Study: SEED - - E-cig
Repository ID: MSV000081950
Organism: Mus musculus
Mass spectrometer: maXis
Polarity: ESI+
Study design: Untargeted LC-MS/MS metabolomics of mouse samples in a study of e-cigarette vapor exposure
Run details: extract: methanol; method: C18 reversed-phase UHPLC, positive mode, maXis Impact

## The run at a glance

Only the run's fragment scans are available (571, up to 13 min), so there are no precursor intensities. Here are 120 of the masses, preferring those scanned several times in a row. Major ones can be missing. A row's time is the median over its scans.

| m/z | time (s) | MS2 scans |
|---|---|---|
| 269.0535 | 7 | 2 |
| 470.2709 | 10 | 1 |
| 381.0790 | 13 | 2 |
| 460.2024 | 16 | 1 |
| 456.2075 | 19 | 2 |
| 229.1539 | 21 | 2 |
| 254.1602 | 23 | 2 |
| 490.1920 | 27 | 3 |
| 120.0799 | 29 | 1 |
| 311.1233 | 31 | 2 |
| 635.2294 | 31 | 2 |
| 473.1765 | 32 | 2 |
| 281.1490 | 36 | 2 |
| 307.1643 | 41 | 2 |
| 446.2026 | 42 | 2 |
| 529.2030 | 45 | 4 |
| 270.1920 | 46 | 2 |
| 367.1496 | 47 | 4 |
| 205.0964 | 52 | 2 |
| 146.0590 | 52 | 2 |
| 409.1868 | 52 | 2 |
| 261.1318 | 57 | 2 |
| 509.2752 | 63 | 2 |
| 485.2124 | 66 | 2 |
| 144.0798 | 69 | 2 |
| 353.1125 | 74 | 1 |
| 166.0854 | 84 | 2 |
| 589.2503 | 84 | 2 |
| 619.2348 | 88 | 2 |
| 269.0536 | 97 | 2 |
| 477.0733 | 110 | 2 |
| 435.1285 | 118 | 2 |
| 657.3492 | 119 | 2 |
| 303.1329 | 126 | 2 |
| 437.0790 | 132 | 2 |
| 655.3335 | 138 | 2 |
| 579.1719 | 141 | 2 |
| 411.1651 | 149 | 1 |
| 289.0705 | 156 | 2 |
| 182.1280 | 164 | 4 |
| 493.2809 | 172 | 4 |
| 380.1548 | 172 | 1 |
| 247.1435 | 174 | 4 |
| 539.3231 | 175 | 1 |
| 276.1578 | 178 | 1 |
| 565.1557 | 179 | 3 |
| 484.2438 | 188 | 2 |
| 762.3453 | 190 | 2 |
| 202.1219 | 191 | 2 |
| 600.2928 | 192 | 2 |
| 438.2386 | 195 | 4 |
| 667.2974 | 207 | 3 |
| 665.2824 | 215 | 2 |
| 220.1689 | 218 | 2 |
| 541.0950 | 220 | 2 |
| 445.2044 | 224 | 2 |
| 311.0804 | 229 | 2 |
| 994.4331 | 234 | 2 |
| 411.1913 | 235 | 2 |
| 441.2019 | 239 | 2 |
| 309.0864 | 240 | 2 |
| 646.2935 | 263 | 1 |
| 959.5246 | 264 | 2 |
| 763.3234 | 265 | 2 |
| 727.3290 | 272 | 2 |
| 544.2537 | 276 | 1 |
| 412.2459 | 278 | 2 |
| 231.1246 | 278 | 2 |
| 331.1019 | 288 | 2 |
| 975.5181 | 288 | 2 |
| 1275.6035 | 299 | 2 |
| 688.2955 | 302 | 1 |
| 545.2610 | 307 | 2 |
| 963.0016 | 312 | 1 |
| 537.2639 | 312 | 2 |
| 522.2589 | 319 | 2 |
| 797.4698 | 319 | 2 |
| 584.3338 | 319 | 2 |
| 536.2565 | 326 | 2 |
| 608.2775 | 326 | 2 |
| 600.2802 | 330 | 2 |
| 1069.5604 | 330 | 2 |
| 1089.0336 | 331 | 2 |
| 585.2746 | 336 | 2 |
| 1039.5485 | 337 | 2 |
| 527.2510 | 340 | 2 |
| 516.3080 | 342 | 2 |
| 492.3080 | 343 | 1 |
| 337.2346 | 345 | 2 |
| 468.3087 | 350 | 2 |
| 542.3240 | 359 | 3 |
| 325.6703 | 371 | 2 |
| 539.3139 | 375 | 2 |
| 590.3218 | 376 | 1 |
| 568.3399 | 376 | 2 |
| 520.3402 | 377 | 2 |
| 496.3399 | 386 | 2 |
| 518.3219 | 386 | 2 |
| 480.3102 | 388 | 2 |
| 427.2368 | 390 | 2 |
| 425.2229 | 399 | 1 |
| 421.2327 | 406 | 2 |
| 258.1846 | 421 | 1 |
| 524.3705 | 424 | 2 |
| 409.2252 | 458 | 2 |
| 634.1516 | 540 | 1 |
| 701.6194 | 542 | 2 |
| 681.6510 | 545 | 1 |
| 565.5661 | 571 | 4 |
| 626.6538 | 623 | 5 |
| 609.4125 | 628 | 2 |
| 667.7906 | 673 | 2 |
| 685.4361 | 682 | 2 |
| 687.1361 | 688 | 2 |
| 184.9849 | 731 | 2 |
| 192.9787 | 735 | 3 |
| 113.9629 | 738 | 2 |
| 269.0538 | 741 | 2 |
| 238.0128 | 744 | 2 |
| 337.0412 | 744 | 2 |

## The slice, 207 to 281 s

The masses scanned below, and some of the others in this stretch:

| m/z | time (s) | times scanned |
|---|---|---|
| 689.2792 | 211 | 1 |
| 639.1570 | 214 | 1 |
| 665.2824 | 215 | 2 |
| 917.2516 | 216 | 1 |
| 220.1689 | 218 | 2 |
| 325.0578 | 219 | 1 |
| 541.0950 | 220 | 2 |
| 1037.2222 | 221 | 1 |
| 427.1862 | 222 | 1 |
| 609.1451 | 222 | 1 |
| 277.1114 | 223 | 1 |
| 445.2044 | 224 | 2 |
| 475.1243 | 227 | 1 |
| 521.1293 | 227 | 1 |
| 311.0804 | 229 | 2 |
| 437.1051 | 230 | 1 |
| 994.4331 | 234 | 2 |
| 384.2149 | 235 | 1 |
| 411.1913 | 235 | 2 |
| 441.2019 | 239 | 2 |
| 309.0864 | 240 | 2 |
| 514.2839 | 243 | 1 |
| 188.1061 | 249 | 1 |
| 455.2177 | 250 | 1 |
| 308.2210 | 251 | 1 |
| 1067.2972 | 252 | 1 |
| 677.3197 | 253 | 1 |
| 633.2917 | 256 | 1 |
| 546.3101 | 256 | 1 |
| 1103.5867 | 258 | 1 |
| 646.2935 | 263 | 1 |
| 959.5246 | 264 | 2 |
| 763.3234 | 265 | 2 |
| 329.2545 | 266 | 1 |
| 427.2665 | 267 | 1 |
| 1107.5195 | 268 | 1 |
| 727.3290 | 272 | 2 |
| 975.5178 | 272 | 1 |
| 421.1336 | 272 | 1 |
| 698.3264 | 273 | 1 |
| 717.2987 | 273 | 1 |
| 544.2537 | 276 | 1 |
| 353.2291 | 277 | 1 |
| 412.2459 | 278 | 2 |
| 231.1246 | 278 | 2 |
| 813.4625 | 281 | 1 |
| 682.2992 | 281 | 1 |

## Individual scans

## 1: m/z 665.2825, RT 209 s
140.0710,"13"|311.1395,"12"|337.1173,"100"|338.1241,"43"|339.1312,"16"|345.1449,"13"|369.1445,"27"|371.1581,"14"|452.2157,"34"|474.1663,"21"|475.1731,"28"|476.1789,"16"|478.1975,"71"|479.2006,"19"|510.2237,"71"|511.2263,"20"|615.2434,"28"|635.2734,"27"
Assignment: Precursor loses CH2O to 635.2734. Likely formula C34H40N4O10 ([M+H]+, ion C34H41N4O10+). A better scan would help confirm this.

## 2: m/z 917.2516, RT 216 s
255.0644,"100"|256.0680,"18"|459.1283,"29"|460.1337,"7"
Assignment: The ion is C46H45O20+.

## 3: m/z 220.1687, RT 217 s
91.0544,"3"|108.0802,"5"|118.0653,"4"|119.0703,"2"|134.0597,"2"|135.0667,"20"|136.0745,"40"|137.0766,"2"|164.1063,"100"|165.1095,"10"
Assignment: [M+H]+, C14H21NO, CCOc1ccc2c(c1)C(C)CC(C)(C)N2, 6-Ethoxy-2,3,4-trimethyl-1,2,3,4-tetrahydroquinoline [level 2]

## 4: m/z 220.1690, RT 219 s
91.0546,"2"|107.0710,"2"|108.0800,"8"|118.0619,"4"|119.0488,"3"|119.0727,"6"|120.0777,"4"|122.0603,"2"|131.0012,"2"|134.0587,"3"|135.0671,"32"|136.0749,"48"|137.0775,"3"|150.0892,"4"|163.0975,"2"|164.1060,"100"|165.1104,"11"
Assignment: Precursor loses C4H8 to 164.1060. [M+H]+ of C14H21NO; best candidate, uncertain: 6-Ethoxy-2,3,4-trimethyl-1,2,3,4-tetrahydroquinoline, CCOc1ccc2c(c1)C(C)CC(C)(C)N2. Class: Quinolines and derivatives.
Structure candidates for C14H21NO [M+H]+, most likely first: 6-Ethoxy-2,3,4-trimethyl-1,2,3,4-tetrahydroquinoline, CCOc1ccc2c(c1)C(C)CC(C)(C)N2 (57%); 8-ethoxy-2,2,4-trimethyl-3,4-dihydro-1H-quinoline, CCOc1cccc2c1NC(C)(C)CC2C (22%); 7-ethoxy-2,2,4-trimethyl-3,4-dihydro-1H-quinoline, CCOc1ccc2c(c1)NC(C)(C)CC2C (5%); 7-ethoxy-1,1,3-trimethyl-2,3-dihydroinden-4-amine, CCOc1ccc(N)c2c1C(C)(C)CC2C (4%); none of these (12%)

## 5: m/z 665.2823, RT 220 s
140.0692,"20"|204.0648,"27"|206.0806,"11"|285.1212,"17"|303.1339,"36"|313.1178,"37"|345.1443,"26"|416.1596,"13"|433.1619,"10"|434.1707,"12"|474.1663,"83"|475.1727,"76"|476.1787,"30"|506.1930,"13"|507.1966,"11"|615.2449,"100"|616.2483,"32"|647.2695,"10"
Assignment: Likely formula C34H40N4O10 ([M+H]+, ion C34H41N4O10+). Class: Tetrapyrroles and derivatives.

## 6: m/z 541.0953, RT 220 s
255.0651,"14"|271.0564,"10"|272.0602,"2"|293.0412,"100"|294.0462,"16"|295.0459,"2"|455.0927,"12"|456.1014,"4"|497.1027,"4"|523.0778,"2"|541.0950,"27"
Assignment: Precursor loses C3H2O3 to 455.0927. Likely O=C(O)CC(=O)OCC1OC(Oc2cc(O)c3c(=O)cc(-c4ccc(O)cc4)oc3c2)C(O)C(O)C1O or a close isomer (C24H22O13, [M+Na]+).
Structure candidates for C24H22O13 [M+Na]+, most likely first: O=C(O)CC(=O)OCC1OC(Oc2cc(O)c3c(=O)cc(-c4ccc(O)cc4)oc3c2)C(O)C(O)C1O (26%); Malonylgenistin, O=C(O)CC(=O)OCC1OC(Oc2cc(O)c3c(=O)c(-c4ccc(O)cc4)coc3c2)C(O)C(O)C1O (5%); none of these (69%)

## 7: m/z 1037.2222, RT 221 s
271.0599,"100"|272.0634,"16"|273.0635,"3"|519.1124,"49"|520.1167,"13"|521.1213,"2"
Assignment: Appears at about the same time as scan 6, and the two masses fit one molecule, C24H22O13, as [M+Na]+ there and [2M+H]+ here. So this ion is probably C48H45O26+.
Structure candidates for C24H22O13 [2M+H]+, most likely first: O=C(O)CC(=O)OCC1OC(Oc2cc(O)c3c(=O)cc(-c4ccc(O)cc4)oc3c2)C(O)C(O)C1O (10%); Malonylgenistin, O=C(O)CC(=O)OCC1OC(Oc2cc(O)c3c(=O)c(-c4ccc(O)cc4)coc3c2)C(O)C(O)C1O (5%); none of these (85%)

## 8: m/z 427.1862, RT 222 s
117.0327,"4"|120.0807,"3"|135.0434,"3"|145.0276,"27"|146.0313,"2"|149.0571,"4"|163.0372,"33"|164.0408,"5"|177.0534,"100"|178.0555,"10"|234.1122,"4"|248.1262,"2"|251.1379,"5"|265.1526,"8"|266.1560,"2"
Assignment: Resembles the [M+H]+ spectrum of Feruloylputrescine (COc1cc(C=CC(=O)NCCCCN)ccc1O, m/z 265.1547); the precursor differs by +C9H6O3. Likely C23H26N2O6, observed as [M+H]+. The formula is firmer than the structure.

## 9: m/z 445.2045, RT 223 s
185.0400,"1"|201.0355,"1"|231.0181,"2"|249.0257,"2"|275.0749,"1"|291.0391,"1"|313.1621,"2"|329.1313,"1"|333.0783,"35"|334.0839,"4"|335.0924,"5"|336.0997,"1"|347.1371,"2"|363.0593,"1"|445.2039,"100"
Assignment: [M+Na]+ of C19H34O10; a weak lead is 1-Octen-3-yl primeveroside, C=CC(CCCCC)OC1OC(COC2OCC(O)C(O)C2O)C(O)C(O)C1O or something close to it. Class: Fatty Acyls.
Structure candidates for C19H34O10 [M+Na]+, most likely first: 1-Octen-3-yl primeveroside, C=CC(CCCCC)OC1OC(COC2OCC(O)C(O)C2O)C(O)C(O)C1O (34%); none of these (66%)

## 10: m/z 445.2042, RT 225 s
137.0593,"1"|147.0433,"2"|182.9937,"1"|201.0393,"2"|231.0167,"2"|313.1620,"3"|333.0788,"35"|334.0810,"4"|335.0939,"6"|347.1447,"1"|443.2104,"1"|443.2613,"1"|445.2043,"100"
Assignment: [M+Na]+ of C19H34O10; a weak lead is 1-Octen-3-yl primeveroside, C=CC(CCCCC)OC1OC(COC2OCC(O)C(O)C2O)C(O)C(O)C1O or something close to it. Class: Fatty Acyls.
Structure candidates for C19H34O10 [M+Na]+, most likely first: 1-Octen-3-yl primeveroside, C=CC(CCCCC)OC1OC(COC2OCC(O)C(O)C2O)C(O)C(O)C1O (33%); none of these (67%)

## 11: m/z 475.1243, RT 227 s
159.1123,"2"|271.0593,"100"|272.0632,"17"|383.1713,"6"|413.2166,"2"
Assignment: [M+H]+ of C23H22O11; a weak lead is Apigenin 7-O-(6''-O-acetylglucoside), CC(=O)OCC1OC(Oc2cc(O)c3c(=O)cc(-c4ccc(O)cc4)oc3c2)C(O)C(O)C1O or something close to it.

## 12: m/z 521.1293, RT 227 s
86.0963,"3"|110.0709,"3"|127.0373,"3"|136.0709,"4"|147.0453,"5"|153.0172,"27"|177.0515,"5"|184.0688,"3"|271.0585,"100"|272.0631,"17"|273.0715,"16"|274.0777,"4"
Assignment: The ion is C24H25O13+.

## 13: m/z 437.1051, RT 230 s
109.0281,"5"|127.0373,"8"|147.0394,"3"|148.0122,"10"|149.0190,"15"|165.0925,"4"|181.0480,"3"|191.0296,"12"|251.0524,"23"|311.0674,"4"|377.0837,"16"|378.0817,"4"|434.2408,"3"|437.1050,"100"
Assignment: Likely formula C18H22O11 ([M+Na]+, ion C18H22NaO11+).

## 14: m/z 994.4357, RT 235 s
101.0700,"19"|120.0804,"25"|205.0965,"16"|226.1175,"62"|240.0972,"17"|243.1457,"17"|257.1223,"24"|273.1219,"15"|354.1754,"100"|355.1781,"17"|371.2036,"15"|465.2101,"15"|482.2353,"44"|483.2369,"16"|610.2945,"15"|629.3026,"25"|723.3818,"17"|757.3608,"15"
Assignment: Small ions: 120.0804 C8H10N+, 101.0700 C4H9N2O+. Commonly read as 120.0804 (phenylalanine immonium), though other structures fit.

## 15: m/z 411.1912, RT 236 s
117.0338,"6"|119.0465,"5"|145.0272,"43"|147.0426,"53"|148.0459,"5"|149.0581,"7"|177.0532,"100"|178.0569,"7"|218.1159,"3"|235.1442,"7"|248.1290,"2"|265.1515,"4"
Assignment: [M+H]+ of C23H26N2O5, probably COc1cc(C=CC(=O)NCCCCNC(=O)C=Cc2ccc(O)cc2)ccc1O. Class: Cinnamic acids and derivatives.
Structure candidates for C23H26N2O5 [M+H]+, most likely first: COc1cc(C=CC(=O)NCCCCNC(=O)C=Cc2ccc(O)cc2)ccc1O (73%); Coumaroyl feruloylputrescine, COc1cc(C=CC(=O)N(CCCCN)C(=O)C=Cc2ccc(O)cc2)ccc1O (4%); none of these (23%)

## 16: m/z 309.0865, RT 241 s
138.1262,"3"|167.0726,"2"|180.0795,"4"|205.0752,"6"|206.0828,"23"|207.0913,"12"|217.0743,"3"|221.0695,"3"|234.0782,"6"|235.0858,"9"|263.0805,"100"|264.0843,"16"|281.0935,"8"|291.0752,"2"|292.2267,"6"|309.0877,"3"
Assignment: Precursor loses CH2O2 to 263.0805. [M+H]+ of C17H12N2O4, probably Flazin, O=C(O)c1cc2c([nH]c3ccccc32)c(-c2ccc(CO)o2)n1. Class: Harmala alkaloids.
Structure candidates for C17H12N2O4 [M+H]+, most likely first: Flazin, O=C(O)c1cc2c([nH]c3ccccc32)c(-c2ccc(CO)o2)n1 (81%); none of these (19%)

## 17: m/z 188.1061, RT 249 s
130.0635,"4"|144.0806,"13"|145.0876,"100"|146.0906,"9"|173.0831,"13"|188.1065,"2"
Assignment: Likely formula C12H13NO ([M+H]+, ion C12H14NO+).

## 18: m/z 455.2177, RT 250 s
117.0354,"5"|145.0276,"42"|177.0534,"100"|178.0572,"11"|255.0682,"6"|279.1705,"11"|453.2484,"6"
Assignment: Likely formula C25H30N2O6 ([M+H]+, ion C25H31N2O6+). Class: Cinnamic acids and derivatives.
Structure candidates for C25H30N2O6 [M+H]+, most likely first: COc1cc(C=CC(=O)NCCCCCNC(=O)C=Cc2ccc(O)c(OC)c2)ccc1O (in silico) (21%); none of these (79%)

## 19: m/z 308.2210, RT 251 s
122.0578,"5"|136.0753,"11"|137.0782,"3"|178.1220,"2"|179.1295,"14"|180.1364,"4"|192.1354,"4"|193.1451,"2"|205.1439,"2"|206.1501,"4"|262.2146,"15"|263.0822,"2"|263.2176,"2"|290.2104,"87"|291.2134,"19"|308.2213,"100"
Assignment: Likely formula C18H29NO3 ([M+H]+, ion C18H30NO3+). Class: Pyridines and derivatives.

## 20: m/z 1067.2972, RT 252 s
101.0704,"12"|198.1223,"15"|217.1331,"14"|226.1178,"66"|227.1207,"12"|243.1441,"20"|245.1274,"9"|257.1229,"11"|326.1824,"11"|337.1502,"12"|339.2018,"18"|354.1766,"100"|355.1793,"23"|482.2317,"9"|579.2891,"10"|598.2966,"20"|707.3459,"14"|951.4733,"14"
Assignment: Small ions: 101.0704 C4H9N2O+.

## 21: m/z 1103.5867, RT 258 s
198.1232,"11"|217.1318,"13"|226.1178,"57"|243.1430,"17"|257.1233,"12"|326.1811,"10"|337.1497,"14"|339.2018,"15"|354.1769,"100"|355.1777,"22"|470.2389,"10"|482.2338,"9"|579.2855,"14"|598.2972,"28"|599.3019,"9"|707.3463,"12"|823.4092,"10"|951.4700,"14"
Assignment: Ion formula probably C54H79N12O13+.

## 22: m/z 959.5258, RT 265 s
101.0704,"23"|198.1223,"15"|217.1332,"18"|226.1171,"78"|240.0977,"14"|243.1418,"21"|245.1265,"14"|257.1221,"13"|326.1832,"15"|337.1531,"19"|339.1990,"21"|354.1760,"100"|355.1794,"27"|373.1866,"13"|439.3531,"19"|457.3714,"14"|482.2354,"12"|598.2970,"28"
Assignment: The ion is C48H79O19+. A better scan would help confirm this.

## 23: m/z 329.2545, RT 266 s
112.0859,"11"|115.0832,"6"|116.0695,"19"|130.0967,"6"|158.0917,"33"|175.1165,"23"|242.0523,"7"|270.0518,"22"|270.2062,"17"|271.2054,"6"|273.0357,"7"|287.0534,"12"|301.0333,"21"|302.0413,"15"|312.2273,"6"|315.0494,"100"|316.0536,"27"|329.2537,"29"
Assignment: Likely formula C16H32N4O3 ([M+H]+, ion C16H33N4O3+). Some main peaks are unassigned, so the spectrum may be mixed.

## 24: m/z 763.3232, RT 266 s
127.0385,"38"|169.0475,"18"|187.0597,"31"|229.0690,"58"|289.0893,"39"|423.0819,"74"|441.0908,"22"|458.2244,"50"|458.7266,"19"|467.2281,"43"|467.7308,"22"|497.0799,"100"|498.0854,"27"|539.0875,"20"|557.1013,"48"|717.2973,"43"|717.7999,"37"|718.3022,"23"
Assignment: Precursor loses CH3NO to 718.3022.

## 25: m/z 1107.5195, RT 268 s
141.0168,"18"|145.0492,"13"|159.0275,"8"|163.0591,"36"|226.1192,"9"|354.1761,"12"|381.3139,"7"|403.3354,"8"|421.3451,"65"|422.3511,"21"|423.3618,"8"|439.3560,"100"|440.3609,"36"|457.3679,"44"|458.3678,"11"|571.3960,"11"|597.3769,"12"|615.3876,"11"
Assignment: Ion formula probably C52H83O25+.
Structure candidates for C52H82O25 [M+H]+, most likely first: desacyl-theasaponin E, CC1(C)CC2C3=CCC4C5(C)CCC(OC6OC(C(=O)O)C(O)C(OC7OCC(O)C(O)C7OC7OCC(O)C(O)C7O)C6OC6OC(CO)C(O)C(O)C6O)C(C)(C=O)C5CCC4(C)C3(C)CC(O)C2(CO)C(O)C1O (20%); none of these (80%)

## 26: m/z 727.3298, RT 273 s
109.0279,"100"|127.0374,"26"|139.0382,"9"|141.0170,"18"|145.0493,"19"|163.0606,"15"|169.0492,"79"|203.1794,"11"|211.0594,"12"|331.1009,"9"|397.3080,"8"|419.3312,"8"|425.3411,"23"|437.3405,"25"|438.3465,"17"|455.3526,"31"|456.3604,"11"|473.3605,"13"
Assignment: Candidate ion formulas, none certain: C39H51O13+, score 0.31.

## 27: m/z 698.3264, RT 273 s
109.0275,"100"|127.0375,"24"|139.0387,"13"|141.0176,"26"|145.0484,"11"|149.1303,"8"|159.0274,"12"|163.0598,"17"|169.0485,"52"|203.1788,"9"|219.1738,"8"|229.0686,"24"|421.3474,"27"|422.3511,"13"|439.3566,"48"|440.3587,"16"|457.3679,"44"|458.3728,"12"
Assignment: Candidate ion formulas, none certain: C34H53NO12P+, score 0.14.

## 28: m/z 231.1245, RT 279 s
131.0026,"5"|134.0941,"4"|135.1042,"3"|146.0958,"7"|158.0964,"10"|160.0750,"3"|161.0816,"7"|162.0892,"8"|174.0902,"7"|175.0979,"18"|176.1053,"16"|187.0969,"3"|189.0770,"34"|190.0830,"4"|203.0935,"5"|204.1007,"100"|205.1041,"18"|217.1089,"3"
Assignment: Precursor loses C3H6 to 189.0770. Small ions: 158.0964 C11H12N+, 146.0958 C10H12N+. Candidate ion formulas, none certain: C12H15N4O+, score 0.60. The first would be C12H14N4O as [M+H]+.

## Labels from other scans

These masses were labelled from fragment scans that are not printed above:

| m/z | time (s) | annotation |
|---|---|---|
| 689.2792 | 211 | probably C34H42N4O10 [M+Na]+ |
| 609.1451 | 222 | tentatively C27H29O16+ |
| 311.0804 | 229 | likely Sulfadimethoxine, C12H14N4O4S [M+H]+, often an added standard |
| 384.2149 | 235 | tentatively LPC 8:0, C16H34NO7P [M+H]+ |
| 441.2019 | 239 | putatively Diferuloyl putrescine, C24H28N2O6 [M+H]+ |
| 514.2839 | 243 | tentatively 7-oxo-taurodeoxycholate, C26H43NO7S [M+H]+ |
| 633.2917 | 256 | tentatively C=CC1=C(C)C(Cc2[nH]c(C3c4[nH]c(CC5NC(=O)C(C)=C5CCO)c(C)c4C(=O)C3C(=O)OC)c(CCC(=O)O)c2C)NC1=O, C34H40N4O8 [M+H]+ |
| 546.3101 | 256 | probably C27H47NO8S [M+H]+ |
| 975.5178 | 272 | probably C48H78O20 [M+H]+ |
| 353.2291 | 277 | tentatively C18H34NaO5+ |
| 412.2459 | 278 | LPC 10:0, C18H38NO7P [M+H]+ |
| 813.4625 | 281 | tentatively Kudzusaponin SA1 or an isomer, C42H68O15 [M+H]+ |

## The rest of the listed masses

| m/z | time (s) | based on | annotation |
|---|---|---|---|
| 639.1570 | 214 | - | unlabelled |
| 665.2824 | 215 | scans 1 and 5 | probably C34H40N4O10 [M+H]+ |
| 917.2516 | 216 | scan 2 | C46H45O20+ |
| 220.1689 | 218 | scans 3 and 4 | putatively 6-Ethoxy-2,3,4-trimethyl-1,2,3,4-tetrahydroquinoline, C14H21NO [M+H]+, usually a lab contaminant |
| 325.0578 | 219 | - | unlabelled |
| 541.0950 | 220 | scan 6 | likely O=C(O)CC(=O)OCC1OC(Oc2cc(O)c3c(=O)cc(-c4ccc(O)cc4)oc3c2)C(O)C(O)C1O or an isomer, C24H22O13 [M+Na]+ |
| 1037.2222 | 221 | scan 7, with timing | probably [2M+H]+ of the molecule that gives 541.0950 (C24H22O13) |
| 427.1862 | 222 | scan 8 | probably C23H26N2O6 [M+H]+ |
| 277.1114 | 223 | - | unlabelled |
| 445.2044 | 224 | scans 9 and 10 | tentatively 1-Octen-3-yl primeveroside or an isomer, C19H34O10 [M+Na]+ |
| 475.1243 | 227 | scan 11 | tentatively Apigenin 7-O-(6''-O-acetylglucoside) or an isomer, C23H22O11 [M+H]+ |
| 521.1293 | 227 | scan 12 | C24H25O13+ |
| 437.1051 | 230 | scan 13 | probably C18H22O11 [M+Na]+ |
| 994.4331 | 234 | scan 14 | unlabelled |
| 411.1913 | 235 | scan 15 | likely COc1cc(C=CC(=O)NCCCCNC(=O)C=Cc2ccc(O)cc2)ccc1O, C23H26N2O5 [M+H]+ |
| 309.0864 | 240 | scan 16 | likely Flazin, C17H12N2O4 [M+H]+ |
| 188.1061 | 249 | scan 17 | probably C12H13NO [M+H]+ |
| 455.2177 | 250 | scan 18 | probably C25H30N2O6 [M+H]+ |
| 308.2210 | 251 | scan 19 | probably C18H29NO3 [M+H]+ |
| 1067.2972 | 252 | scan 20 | unlabelled |
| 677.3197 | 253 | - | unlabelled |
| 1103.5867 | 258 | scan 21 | tentatively C54H79N12O13+ |
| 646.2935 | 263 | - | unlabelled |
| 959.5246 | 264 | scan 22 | probably C48H79O19+ |
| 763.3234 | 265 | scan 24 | unlabelled |
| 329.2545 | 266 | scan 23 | probably C16H32N4O3 [M+H]+ (the spectrum may be mixed) |
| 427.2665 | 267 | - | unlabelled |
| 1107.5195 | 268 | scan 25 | tentatively C52H83O25+ |
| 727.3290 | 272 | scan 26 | unlabelled |
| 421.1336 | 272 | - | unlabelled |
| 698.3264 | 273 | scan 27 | unlabelled |
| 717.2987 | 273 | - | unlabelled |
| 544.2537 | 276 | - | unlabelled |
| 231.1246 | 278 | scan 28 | unlabelled |
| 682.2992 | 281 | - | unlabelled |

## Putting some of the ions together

- At 220 s, 2 masses probably come from one molecule, likely O=C(O)CC(=O)OCC1OC(Oc2cc(O)c3c(=O)cc(-c4ccc(O)cc4)oc3c2)C(O)C(O)C1O or an isomer (C24H22O13): 541.0950 [M+Na]+ and 1037.2222 [2M+H]+.